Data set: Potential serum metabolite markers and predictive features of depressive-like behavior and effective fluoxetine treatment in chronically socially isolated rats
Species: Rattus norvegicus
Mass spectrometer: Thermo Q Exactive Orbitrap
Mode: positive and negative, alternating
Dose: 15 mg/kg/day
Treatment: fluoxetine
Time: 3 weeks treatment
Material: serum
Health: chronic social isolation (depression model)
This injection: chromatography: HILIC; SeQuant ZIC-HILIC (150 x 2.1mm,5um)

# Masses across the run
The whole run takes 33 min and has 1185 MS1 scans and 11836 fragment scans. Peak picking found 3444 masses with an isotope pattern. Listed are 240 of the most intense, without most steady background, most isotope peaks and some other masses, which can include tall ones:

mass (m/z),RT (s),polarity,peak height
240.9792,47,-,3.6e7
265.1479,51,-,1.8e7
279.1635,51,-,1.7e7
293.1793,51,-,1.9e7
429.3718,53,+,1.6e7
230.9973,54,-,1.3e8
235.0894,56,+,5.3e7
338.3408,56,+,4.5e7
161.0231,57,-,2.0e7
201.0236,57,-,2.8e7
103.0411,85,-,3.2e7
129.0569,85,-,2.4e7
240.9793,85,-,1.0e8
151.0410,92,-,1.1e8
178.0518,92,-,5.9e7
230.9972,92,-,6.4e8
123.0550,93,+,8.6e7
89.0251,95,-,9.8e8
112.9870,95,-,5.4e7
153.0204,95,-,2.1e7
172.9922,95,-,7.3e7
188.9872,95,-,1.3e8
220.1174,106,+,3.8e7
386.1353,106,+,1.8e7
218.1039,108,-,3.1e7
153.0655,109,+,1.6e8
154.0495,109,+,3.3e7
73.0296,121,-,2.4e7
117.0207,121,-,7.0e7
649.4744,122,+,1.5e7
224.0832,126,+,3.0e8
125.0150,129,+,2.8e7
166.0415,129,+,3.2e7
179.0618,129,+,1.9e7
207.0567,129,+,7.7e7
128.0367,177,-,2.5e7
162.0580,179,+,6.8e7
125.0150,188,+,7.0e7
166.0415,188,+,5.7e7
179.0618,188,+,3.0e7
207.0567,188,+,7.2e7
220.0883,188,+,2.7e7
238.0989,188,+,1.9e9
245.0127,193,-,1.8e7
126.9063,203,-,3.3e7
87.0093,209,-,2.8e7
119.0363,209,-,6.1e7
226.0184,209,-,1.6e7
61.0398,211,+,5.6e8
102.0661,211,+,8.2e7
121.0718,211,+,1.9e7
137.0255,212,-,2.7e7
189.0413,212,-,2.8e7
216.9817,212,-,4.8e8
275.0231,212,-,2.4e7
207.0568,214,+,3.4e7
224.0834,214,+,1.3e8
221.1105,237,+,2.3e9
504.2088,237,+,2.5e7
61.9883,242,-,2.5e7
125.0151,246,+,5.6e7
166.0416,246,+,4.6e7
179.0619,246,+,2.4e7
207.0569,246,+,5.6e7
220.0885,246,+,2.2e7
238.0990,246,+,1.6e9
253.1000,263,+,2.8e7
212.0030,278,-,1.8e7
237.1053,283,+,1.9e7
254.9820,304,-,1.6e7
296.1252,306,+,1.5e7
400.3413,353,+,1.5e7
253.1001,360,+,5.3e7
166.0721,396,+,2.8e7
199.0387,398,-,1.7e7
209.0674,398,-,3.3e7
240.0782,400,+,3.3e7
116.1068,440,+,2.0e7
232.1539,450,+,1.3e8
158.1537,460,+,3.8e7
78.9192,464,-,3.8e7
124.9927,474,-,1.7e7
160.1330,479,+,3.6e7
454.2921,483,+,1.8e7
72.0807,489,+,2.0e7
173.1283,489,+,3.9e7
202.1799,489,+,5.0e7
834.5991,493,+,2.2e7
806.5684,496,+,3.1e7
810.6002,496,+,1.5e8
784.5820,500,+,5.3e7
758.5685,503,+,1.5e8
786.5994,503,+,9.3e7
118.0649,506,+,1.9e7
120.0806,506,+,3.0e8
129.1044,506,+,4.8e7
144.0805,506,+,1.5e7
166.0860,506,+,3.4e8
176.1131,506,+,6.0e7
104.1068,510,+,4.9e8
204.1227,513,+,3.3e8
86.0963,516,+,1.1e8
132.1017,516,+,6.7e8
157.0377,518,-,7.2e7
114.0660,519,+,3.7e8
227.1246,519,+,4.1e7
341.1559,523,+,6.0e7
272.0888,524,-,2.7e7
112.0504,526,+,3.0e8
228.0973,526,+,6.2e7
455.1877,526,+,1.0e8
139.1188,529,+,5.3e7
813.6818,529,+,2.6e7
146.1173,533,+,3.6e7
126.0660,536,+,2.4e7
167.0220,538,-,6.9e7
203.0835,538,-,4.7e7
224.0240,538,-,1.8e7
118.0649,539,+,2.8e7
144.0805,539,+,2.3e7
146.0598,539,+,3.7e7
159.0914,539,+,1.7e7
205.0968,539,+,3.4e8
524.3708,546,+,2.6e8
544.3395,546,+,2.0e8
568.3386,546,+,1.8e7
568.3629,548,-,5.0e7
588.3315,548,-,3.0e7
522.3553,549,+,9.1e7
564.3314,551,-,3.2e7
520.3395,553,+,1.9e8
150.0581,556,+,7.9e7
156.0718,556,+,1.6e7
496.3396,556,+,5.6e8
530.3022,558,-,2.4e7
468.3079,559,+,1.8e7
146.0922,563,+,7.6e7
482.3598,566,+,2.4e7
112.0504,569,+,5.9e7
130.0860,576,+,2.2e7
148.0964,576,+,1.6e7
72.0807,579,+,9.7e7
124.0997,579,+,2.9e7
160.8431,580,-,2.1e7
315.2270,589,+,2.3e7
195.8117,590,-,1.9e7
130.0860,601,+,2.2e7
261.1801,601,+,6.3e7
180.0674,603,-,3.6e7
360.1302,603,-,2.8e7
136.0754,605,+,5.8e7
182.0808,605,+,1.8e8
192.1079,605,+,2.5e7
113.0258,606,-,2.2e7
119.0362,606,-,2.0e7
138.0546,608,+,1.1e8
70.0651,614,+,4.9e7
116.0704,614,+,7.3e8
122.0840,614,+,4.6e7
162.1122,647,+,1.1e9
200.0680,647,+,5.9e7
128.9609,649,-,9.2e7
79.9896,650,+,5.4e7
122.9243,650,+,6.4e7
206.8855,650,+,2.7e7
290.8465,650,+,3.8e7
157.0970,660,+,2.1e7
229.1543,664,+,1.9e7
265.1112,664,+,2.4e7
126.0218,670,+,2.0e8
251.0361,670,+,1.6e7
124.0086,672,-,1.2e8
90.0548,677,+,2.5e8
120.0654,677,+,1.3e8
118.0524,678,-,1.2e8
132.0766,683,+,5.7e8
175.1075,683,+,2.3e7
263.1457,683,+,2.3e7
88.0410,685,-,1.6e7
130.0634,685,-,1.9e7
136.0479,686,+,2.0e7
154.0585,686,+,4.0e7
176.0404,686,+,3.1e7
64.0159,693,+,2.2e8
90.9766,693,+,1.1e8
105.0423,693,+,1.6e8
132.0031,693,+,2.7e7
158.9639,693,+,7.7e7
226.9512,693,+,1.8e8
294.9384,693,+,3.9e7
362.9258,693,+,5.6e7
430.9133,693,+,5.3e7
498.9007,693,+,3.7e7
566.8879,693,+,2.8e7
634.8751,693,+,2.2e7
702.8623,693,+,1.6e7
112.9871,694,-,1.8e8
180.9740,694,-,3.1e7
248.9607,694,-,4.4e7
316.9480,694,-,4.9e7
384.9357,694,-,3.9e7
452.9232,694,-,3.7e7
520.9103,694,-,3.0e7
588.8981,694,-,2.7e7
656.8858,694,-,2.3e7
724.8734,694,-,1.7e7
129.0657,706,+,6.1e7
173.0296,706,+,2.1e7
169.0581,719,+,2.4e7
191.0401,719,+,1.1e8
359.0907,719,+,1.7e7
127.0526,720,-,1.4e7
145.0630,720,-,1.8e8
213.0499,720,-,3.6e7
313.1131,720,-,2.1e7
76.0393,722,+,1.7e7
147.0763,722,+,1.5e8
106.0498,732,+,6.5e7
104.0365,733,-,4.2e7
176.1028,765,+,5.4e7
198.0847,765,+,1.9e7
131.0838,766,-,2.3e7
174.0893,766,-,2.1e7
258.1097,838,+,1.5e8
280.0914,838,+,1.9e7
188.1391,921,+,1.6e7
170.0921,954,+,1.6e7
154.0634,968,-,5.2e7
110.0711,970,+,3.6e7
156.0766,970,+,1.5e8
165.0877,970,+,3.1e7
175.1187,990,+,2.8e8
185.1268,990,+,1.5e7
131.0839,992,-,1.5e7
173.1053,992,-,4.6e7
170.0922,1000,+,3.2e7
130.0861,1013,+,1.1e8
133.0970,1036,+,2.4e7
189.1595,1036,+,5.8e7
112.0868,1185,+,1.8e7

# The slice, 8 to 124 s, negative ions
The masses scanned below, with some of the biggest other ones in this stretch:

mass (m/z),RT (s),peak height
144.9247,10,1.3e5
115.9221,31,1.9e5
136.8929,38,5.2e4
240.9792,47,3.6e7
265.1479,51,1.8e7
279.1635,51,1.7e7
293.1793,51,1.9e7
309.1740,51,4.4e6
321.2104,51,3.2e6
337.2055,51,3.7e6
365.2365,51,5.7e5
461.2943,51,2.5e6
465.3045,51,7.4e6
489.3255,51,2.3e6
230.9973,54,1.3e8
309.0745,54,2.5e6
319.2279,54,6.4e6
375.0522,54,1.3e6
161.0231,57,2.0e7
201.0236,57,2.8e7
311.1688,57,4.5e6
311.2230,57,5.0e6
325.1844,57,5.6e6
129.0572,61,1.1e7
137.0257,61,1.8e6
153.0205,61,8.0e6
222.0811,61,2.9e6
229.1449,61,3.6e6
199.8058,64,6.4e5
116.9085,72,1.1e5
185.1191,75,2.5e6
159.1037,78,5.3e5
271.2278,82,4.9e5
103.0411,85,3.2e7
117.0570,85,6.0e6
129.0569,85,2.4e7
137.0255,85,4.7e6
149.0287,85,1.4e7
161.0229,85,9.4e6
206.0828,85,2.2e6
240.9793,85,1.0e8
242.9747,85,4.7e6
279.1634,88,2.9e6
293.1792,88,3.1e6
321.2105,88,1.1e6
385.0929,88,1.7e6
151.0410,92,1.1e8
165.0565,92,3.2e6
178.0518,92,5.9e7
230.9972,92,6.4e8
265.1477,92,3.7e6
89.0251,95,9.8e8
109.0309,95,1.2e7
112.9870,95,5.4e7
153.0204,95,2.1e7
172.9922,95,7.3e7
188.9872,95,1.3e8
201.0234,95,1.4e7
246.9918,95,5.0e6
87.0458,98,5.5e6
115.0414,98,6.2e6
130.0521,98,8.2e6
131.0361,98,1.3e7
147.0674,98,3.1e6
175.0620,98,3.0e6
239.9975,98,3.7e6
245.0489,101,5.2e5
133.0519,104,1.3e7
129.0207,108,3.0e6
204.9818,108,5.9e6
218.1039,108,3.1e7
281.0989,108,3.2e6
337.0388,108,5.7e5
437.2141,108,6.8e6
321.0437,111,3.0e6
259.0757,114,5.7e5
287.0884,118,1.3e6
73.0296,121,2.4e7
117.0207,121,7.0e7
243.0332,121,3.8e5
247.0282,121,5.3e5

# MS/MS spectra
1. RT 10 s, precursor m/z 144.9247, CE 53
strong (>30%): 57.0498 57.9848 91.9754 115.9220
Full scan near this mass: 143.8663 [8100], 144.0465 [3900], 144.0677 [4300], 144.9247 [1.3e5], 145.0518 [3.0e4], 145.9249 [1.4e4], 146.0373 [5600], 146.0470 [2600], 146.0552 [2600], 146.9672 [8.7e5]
Reads as inorganic or metal-containing ion. Estimated probability 0.65.

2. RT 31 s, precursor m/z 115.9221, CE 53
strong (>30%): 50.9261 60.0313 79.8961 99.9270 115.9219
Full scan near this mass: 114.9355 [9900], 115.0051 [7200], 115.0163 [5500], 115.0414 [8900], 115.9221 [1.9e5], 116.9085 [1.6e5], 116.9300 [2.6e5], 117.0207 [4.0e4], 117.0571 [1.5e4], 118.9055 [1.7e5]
Reads as inorganic or metal-containing ion. Estimated probability 0.65.

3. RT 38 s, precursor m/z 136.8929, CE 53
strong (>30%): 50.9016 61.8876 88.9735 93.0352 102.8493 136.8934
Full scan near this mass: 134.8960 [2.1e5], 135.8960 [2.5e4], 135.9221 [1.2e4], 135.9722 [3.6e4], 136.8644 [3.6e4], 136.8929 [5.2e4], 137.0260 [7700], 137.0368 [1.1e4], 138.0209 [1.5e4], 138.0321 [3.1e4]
Reads as inorganic or metal-containing ion. Estimated probability 0.65. The spectrum may be mixed.

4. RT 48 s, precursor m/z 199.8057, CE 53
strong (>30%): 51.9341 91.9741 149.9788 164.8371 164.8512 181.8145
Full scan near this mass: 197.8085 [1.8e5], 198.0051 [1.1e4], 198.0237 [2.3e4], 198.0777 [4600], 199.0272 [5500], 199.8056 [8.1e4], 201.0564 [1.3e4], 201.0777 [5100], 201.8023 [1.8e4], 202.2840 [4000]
Reads as inorganic or metal-containing ion. Estimated probability 0.65.

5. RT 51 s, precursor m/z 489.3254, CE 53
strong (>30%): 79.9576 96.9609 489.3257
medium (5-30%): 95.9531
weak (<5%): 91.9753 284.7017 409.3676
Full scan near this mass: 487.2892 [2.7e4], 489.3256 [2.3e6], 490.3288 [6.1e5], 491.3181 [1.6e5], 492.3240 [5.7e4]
Formula candidates: C26H49O6S- 0.11.

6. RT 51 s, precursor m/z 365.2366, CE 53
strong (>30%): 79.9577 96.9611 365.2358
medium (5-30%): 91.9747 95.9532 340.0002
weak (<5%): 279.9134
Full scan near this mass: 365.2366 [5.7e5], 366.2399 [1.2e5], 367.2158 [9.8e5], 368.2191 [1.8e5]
C18H37O5S-; most likely C18H38O5S as [M-H]-. No structure assigned. Estimated probability 0.97.
Peaks:
- 365.2358 C18H37O5S- (precursor)
- 96.9611 HO4S-
Structure candidates for C18H38O5S [M-H]-, most likely first:
- 2-hexadecoxyethyl hydrogen sulfate, CCCCCCCCCCCCCCCCOCCOS(=O)(=O)O: 48%
- not listed: 52%

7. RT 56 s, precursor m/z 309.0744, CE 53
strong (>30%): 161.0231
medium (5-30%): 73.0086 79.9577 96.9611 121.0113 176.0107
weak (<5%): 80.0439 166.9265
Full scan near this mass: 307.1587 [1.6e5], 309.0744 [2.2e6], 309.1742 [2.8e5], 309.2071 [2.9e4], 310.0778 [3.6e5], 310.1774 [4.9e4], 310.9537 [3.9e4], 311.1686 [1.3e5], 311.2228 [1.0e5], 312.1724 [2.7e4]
Formula candidates: C16H12F3O3- 0.29.

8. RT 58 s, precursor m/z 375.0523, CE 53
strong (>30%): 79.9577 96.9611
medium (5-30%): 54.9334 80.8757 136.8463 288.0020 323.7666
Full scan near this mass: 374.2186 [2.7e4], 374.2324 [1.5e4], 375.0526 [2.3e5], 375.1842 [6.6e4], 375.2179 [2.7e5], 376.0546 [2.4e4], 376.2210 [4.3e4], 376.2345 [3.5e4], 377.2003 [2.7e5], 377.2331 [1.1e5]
Reads as inorganic or metal-containing ion. Estimated probability 0.65. The spectrum may be mixed.

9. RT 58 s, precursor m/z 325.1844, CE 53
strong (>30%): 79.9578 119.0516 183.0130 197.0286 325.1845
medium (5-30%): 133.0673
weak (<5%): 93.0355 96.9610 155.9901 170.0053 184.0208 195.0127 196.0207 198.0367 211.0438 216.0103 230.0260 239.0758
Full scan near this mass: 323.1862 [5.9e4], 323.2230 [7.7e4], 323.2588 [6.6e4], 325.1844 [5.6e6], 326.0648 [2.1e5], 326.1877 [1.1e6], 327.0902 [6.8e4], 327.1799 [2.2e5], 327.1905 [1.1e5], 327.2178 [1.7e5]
C18H29O3S-; most likely C18H30O3S as [M-H]-. No structure assigned. Estimated probability 0.97. Class: Benzene and substituted derivatives.
Peaks:
- 325.1845 C18H29O3S- (precursor)
- 197.0286 C9H9O3S-
- 183.0130 C8H7O3S-
- 133.0673 C9H9O-
- 119.0516 C8H7O-
Structure candidates for C18H30O3S [M-H]-, most likely first:
- 4-dodecan-3-ylbenzenesulfonic acid, CCCCCCCCCC(CC)c1ccc(S(=O)(=O)O)cc1: 13%
- not listed: 87%

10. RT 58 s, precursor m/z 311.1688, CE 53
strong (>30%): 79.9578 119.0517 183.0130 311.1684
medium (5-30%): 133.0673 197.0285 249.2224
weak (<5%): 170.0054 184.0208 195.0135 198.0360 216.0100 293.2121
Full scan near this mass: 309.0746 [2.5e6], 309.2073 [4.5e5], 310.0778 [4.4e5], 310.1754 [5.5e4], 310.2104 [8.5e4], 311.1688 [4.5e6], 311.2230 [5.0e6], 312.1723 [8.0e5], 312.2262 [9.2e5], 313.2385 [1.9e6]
C17H27O3S-; most likely C17H28O3S as [M-H]-. No structure assigned. Estimated probability 0.95.
Peaks:
- 311.1684 C17H27O3S- (precursor)
- 197.0285 C9H9O3S-
- 183.0130 C8H7O3S-
- 133.0673 C9H9O-
Structure candidates for C17H28O3S [M-H]-, most likely first:
- 4-undecan-3-ylbenzenesulfonic acid, CCCCCCCCC(CC)c1ccc(S(=O)(=O)O)cc1: 13%
- 4-undecan-6-ylbenzenesulfonic acid, CCCCCC(CCCCC)c1ccc(S(=O)(=O)O)cc1: 11%
- C11-LAS, CCCCCCC(CCCC)c1ccc(S(=O)(=O)O)cc1: 7%
- 4-undecan-2-ylbenzenesulfonic acid, CCCCCCCCCC(C)c1ccc(S(=O)(=O)O)cc1: 7%
- not listed: 62%

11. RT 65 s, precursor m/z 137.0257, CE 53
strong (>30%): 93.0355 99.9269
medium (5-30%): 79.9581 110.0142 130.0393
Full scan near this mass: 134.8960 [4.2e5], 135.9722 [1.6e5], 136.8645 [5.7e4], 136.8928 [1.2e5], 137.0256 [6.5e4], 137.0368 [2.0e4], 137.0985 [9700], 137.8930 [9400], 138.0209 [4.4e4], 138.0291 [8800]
Precursor loses CO2 to 93.0355. The spectrum may be mixed.

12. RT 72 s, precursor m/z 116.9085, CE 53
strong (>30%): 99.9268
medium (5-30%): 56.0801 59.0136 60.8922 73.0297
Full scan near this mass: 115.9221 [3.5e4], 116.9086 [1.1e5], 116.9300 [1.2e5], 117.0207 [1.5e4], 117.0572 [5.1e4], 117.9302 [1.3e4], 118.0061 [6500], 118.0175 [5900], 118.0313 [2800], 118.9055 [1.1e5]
Unassigned. The spectrum may be mixed.

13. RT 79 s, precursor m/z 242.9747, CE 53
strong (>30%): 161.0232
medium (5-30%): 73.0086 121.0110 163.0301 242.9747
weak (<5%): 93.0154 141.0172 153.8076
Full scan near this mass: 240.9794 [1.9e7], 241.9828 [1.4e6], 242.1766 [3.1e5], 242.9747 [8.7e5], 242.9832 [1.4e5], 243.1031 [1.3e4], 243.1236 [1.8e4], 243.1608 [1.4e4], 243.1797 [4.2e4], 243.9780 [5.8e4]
Best ion formula, uncertain: C7H4F3O4S-. What was isolated is the M+2 isotope of that ion. Estimated probability 0.57.

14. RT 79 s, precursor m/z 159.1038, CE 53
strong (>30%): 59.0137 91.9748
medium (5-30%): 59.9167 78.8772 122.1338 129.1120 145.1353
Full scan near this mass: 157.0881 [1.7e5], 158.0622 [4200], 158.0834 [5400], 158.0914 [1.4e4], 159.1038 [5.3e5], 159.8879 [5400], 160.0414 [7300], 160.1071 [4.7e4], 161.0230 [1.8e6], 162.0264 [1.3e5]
Unknown.

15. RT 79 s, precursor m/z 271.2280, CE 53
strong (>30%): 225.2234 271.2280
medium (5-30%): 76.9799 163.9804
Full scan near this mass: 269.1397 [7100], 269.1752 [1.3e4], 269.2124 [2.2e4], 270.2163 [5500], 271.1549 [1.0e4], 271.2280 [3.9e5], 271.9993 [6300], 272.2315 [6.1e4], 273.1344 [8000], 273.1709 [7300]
Composition C16H31O3-; not identified further. Estimated probability 1.00. Class: Fatty Acyls.
Peaks:
- 271.2280 C16H31O3- (precursor)
- 225.2234 C15H29O- loss of CH2O2

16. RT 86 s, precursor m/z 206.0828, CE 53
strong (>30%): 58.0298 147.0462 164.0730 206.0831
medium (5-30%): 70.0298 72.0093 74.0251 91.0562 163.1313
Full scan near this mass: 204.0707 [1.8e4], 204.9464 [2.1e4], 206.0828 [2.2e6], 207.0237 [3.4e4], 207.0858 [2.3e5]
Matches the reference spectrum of N-acetylphenylalanine. Formula C11H13NO3, ion [M-H]-, structure CC(=O)NC(Cc1ccccc1)C(=O)O. Regioisomers cannot be ruled out by MS2. Compound class: Organic acids and derivatives > Carboxylic acids and derivatives.
Peaks:
- 206.0831 C11H12NO3- (precursor)
- 164.0730 C9H10NO2- loss of C2H2O
- 147.0462 C9H7O2- from *C(Cc1ccccc1)C(=O)O
- 91.0562 C7H7- from *Cc1ccccc1
- 72.0093 C2H2NO2-
- 70.0298 C3H4NO-
- 58.0298 C2H4NO-

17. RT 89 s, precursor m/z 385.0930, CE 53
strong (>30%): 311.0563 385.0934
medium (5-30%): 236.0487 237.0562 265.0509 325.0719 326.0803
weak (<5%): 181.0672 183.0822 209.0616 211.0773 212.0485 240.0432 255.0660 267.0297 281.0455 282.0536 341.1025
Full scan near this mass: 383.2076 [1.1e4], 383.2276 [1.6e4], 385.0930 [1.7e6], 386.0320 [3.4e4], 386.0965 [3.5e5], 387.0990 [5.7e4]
Composition C20H17O8-; not identified further. Estimated probability 0.94.
Peaks:
- 385.0934 C20H17O8- (precursor)
- 325.0719 C18H13O6- loss of C2H4O2
- 311.0563 C17H11O6- loss of C3H6O2
- 265.0509 C16H9O4-
- 237.0562 C15H9O3-
- 209.0616 C14H9O2-
- 183.0822 C13H11O-

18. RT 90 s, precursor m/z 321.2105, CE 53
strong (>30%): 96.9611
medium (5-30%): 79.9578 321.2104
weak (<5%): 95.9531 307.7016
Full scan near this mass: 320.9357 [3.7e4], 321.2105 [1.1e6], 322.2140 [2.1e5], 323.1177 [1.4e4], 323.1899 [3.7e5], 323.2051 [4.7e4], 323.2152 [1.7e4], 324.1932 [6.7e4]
C16H33O4S-; most likely C16H34O4S as [M-H]-. No structure assigned. Estimated probability 0.98.
Peaks:
- 321.2104 C16H33O4S- (precursor)
- 96.9611 HO4S-
Structure candidates for C16H34O4S [M-H]-, most likely first:
- Hexadecyl sulfate, CCCCCCCCCCCCCCCCOS(=O)(=O)O: 5%
- 2-hexyldecyl hydrogen sulfate, CCCCCCCCC(CCCCCC)COS(=O)(=O)O: 5%
- not listed: 90%

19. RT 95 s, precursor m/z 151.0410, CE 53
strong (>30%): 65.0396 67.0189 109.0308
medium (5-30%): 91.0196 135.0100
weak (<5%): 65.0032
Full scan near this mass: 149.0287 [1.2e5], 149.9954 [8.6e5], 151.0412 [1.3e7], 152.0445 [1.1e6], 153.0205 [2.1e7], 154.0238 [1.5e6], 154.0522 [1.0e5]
Composition C8H7O3-; not identified further. Estimated probability 0.92.
Peaks:
- 109.0308 C6H5O2- loss of C2H2O
- 67.0189 C4H3O- loss of C4H4O2
- 65.0396 C5H5- loss of C3H2O3

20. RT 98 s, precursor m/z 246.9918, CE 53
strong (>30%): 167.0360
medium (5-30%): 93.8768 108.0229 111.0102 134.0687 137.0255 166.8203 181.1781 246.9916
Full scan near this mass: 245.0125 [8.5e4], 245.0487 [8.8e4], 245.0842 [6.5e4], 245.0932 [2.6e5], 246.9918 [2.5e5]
C8H7O7S-; most likely C8H8O7S as [M-H]-. No structure assigned. Estimated probability 0.94. Class: Benzene and substituted derivatives.
Peaks:
- 246.9916 C8H7O7S- (precursor)
- 167.0360 C8H7O4- loss of SO3
- 137.0255 C7H5O3-
- 108.0229 C6H4O2-•
Structure candidates for C8H8O7S [M-H]-, most likely first:
- COC(=O)c1ccc(O)c(OS(=O)(=O)O)c1 (in silico): 12%
- COC(=O)c1ccc(OS(=O)(=O)O)c(O)c1 (in silico): 9%
- not listed: 79%

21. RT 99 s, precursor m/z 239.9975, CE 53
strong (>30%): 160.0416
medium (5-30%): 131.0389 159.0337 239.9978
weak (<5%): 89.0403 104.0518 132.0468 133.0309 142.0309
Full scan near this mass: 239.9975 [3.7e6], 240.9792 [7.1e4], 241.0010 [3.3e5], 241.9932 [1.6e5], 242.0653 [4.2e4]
Best ion formula, uncertain: C9H6NO5S-. Estimated probability 0.81.
Peaks:
- 239.9978 C9H6NO5S- (precursor)
- 160.0416 C9H6NO2- loss of SO3

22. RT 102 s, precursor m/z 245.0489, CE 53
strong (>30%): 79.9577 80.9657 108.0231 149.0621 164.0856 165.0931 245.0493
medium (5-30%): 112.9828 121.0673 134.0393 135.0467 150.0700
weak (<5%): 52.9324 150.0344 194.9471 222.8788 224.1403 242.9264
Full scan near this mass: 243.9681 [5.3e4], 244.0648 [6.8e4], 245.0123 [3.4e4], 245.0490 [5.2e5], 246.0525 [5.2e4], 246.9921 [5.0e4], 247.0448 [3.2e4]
C10H13O5S-; most likely C10H14O5S as [M-H]-. No structure assigned. Estimated probability 0.97. Class: Organic sulfuric acids and derivatives.
Peaks:
- 245.0493 C10H13O5S- (precursor)
- 165.0931 C10H13O2- loss of SO3
- 164.0856 C10H12O2-•
- 150.0700 C9H10O2-•
- 149.0621 C9H9O2- loss of CH4O3S
- 121.0673 C8H9O-
- 80.9657 HO3S-
Structure candidates for C10H14O5S [M-H]-, most likely first:
- (3-tert-butyl-4-hydroxyphenyl) hydrogen sulfate, CC(C)(C)c1cc(OS(=O)(=O)O)ccc1O: 16%
- (2-tert-butyl-4-hydroxyphenyl) hydrogen sulfate, CC(C)(C)c1cc(O)ccc1OS(=O)(=O)O (in silico): 7%
- not listed: 77%

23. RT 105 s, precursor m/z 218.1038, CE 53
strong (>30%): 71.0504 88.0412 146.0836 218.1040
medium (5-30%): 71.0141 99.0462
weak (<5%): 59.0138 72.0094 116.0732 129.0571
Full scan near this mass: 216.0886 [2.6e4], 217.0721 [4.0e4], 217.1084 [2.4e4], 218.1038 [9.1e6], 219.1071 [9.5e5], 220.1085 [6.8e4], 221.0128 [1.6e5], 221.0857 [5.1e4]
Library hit: pantothenic acid; C9H17NO5; [M-H]-; CC(C)(CO)C(O)C(=O)NCCC(=O)O. No standard was run, so an isomer is possible. Class: Organooxygen compounds.
Peaks:
- 218.1040 C9H16NO5- (precursor)
- 146.0836 C6H12NO3- from *NC(=O)C(O)C(C)(C)CO
- 129.0571 C6H9O3- from *C(=O)C(O)C(C)(C)CO
- 99.0462 C5H7O2-
- 88.0412 C3H6NO2-
- 72.0094 C2H2NO2-
- 71.0504 C4H7O- from *C(C)(C)CO
- 71.0141 C3H3O2-
- 59.0138 C2H3O2- acetate or sugar cross-ring ion

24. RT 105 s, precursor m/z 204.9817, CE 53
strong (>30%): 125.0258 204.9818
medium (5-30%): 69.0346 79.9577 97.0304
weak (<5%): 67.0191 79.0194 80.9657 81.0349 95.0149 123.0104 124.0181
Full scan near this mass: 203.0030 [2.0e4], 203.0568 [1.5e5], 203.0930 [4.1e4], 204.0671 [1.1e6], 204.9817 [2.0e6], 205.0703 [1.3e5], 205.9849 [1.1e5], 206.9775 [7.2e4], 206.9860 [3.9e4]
Best ion formula, uncertain: C6H5O6S-. Estimated probability 0.80.
Peaks:
- 204.9818 C6H5O6S- (precursor)
- 125.0258 C6H5O3- loss of SO3
- 97.0304 C5H5O2-
- 69.0346 C4H5O-

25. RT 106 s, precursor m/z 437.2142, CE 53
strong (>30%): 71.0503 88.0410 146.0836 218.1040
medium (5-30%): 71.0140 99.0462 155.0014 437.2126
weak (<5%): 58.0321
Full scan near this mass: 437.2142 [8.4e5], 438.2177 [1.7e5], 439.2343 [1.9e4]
Elutes with scan 23, and together they fit one molecule, C9H17NO5, as [M-H]- there and [2M-H]- here. So this ion is probably C18H33N2O10-.
Peaks:
- 437.2126 C18H33N2O10- (precursor)
- 218.1040 C9H16NO5-
- 146.0836 C6H12NO3-
- 99.0462 C5H7O2-
- 88.0410 C3H6NO2-
- 71.0503 C4H7O-
- 71.0140 C3H3O2-

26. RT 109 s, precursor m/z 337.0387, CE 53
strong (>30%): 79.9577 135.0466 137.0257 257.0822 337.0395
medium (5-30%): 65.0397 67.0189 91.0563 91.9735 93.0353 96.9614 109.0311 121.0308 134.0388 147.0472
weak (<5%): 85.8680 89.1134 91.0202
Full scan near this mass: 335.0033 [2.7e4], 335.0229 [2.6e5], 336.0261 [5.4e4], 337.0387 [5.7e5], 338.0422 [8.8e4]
C15H13O7S-; most likely C15H14O7S as [M-H]-. No structure assigned. Estimated probability 0.94.
Peaks:
- 337.0395 C15H13O7S- (precursor)
- 257.0822 C15H13O4- loss of SO3
- 137.0257 C7H5O3-
- 135.0466 C8H7O2-
- 121.0308 C7H5O2-
- 96.9614 HO4S-
- 93.0353 C6H5O-
- 91.0563 C7H7-
- 67.0189 C4H3O-
- 65.0397 C5H5-

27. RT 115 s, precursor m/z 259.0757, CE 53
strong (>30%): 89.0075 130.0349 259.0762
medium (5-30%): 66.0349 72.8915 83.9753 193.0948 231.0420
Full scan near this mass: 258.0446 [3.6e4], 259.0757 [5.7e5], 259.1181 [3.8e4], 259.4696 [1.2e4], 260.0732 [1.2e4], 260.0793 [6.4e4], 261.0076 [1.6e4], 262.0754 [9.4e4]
Precursor loses C5H7NO3 to 130.0349.

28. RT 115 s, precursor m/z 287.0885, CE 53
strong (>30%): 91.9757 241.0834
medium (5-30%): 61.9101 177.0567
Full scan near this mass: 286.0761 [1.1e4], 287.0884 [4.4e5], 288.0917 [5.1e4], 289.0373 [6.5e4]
Composition C11H15N2O7-; not identified further. Estimated probability 0.92.
Peaks:
- 241.0834 C10H13N2O5- loss of CH2O2
- 177.0567 C10H9O3-

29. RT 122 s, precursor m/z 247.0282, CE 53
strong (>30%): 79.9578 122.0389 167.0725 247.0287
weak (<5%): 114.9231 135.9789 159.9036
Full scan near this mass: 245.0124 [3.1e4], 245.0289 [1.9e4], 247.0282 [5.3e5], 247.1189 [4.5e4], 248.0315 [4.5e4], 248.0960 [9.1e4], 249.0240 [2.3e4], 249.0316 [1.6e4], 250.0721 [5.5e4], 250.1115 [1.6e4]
C9H11O6S-; most likely C9H12O6S as [M-H]-. No structure assigned. Estimated probability 0.97. Class: Organic sulfuric acids and derivatives.
Peaks:
- 247.0287 C9H11O6S- (precursor)
- 167.0725 C9H11O3- loss of SO3
Structure candidates for C9H12O6S [M-H]-, most likely first:
- Homovanillyl alcohol sulfate, COc1cc(CCO)ccc1OS(=O)(=O)O: 10%
- not listed: 90%

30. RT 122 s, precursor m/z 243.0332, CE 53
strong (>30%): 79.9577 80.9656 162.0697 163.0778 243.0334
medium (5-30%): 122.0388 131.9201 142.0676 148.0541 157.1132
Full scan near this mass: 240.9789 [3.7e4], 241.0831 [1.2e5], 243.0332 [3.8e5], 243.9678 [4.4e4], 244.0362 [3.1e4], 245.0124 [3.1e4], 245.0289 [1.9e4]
C10H11O5S-; most likely C10H12O5S as [M-H]-. No structure assigned. Estimated probability 0.98. Class: Organic sulfuric acids and derivatives.
Peaks:
- 243.0334 C10H11O5S- (precursor)
- 163.0778 C10H11O2- loss of SO3
- 162.0697 C10H10O2-•
- 148.0541 C9H8O2-•
- 80.9656 HO3S-

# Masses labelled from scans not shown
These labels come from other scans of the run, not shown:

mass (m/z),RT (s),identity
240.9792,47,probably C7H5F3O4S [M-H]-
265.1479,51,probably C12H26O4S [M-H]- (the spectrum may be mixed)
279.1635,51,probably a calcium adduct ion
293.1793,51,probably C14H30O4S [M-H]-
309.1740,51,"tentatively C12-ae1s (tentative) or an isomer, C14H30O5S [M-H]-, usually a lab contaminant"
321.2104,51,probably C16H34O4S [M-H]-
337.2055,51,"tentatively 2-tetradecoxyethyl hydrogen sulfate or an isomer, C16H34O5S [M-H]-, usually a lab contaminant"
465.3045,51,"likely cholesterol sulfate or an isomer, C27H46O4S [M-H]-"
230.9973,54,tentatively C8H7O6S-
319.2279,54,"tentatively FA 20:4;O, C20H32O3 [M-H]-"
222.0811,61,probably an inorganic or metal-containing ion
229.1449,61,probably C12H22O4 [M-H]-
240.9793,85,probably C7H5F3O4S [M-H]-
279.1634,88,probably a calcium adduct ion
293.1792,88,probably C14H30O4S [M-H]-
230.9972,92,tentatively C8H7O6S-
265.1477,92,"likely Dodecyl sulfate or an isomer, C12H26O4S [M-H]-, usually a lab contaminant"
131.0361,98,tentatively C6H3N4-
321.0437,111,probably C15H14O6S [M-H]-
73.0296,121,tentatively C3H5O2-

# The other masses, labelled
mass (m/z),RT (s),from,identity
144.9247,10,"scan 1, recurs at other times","probably an inorganic or metal-containing ion (perhaps background, or a peak's tail)"
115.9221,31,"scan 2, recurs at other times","probably an inorganic or metal-containing ion (perhaps background, or a peak's tail)"
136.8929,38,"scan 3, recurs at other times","probably an inorganic or metal-containing ion (perhaps background, or a peak's tail)"
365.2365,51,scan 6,probably C18H38O5S [M-H]-
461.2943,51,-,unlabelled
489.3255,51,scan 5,unlabelled
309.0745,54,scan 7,unlabelled
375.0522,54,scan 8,probably an inorganic or metal-containing ion
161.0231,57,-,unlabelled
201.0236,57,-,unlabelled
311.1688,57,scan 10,probably C17H28O3S [M-H]-
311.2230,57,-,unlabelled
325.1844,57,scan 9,probably C18H30O3S [M-H]-
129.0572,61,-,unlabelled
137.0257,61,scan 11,unlabelled
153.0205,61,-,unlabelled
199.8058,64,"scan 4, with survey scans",probably an isotope peak of 197.8087
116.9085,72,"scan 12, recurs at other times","unlabelled (perhaps background, or a peak's tail)"
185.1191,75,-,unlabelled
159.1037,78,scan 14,unlabelled
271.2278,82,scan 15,C16H31O3-
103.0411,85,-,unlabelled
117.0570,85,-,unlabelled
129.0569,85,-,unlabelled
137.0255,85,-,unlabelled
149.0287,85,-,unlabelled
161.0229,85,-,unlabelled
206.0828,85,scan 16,"putatively N-acetylphenylalanine, C11H13NO3 [M-H]-"
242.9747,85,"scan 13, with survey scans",probably an isotope peak of 240.9793
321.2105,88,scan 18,probably C16H34O4S [M-H]-
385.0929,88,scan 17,C20H17O8-
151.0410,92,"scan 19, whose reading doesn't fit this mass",unlabelled
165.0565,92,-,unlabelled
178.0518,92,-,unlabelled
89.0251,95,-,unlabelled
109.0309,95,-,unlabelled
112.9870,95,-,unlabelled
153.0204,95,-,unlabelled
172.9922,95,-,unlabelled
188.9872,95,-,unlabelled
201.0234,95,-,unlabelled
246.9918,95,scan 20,probably C8H8O7S [M-H]-
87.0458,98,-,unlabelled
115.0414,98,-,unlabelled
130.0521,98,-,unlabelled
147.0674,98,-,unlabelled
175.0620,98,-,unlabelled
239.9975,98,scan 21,tentatively C9H6NO5S-
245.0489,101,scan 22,probably C10H14O5S [M-H]-
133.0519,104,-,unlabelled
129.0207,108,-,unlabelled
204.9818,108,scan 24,tentatively C6H5O6S-
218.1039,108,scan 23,"putatively pantothenic acid, C9H17NO5 [M-H]-"
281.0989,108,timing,probably [M+NO3]- of the molecule that gives 218.1039 (putatively pantothenic acid)
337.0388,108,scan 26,probably C15H14O7S [M-H]-
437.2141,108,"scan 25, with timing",probably [2M-H]- of the molecule that gives 218.1039 (putatively pantothenic acid)
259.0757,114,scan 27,unlabelled
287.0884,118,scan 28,C11H15N2O7-
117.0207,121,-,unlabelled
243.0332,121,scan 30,probably C10H12O5S [M-H]-
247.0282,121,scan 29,probably C9H12O6S [M-H]-

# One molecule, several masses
- At 108 s, 3 masses probably come from one molecule, putatively pantothenic acid (C9H17NO5): 218.1039 [M-H]-, 281.0989 [M+NO3]- and 437.2141 [2M-H]-.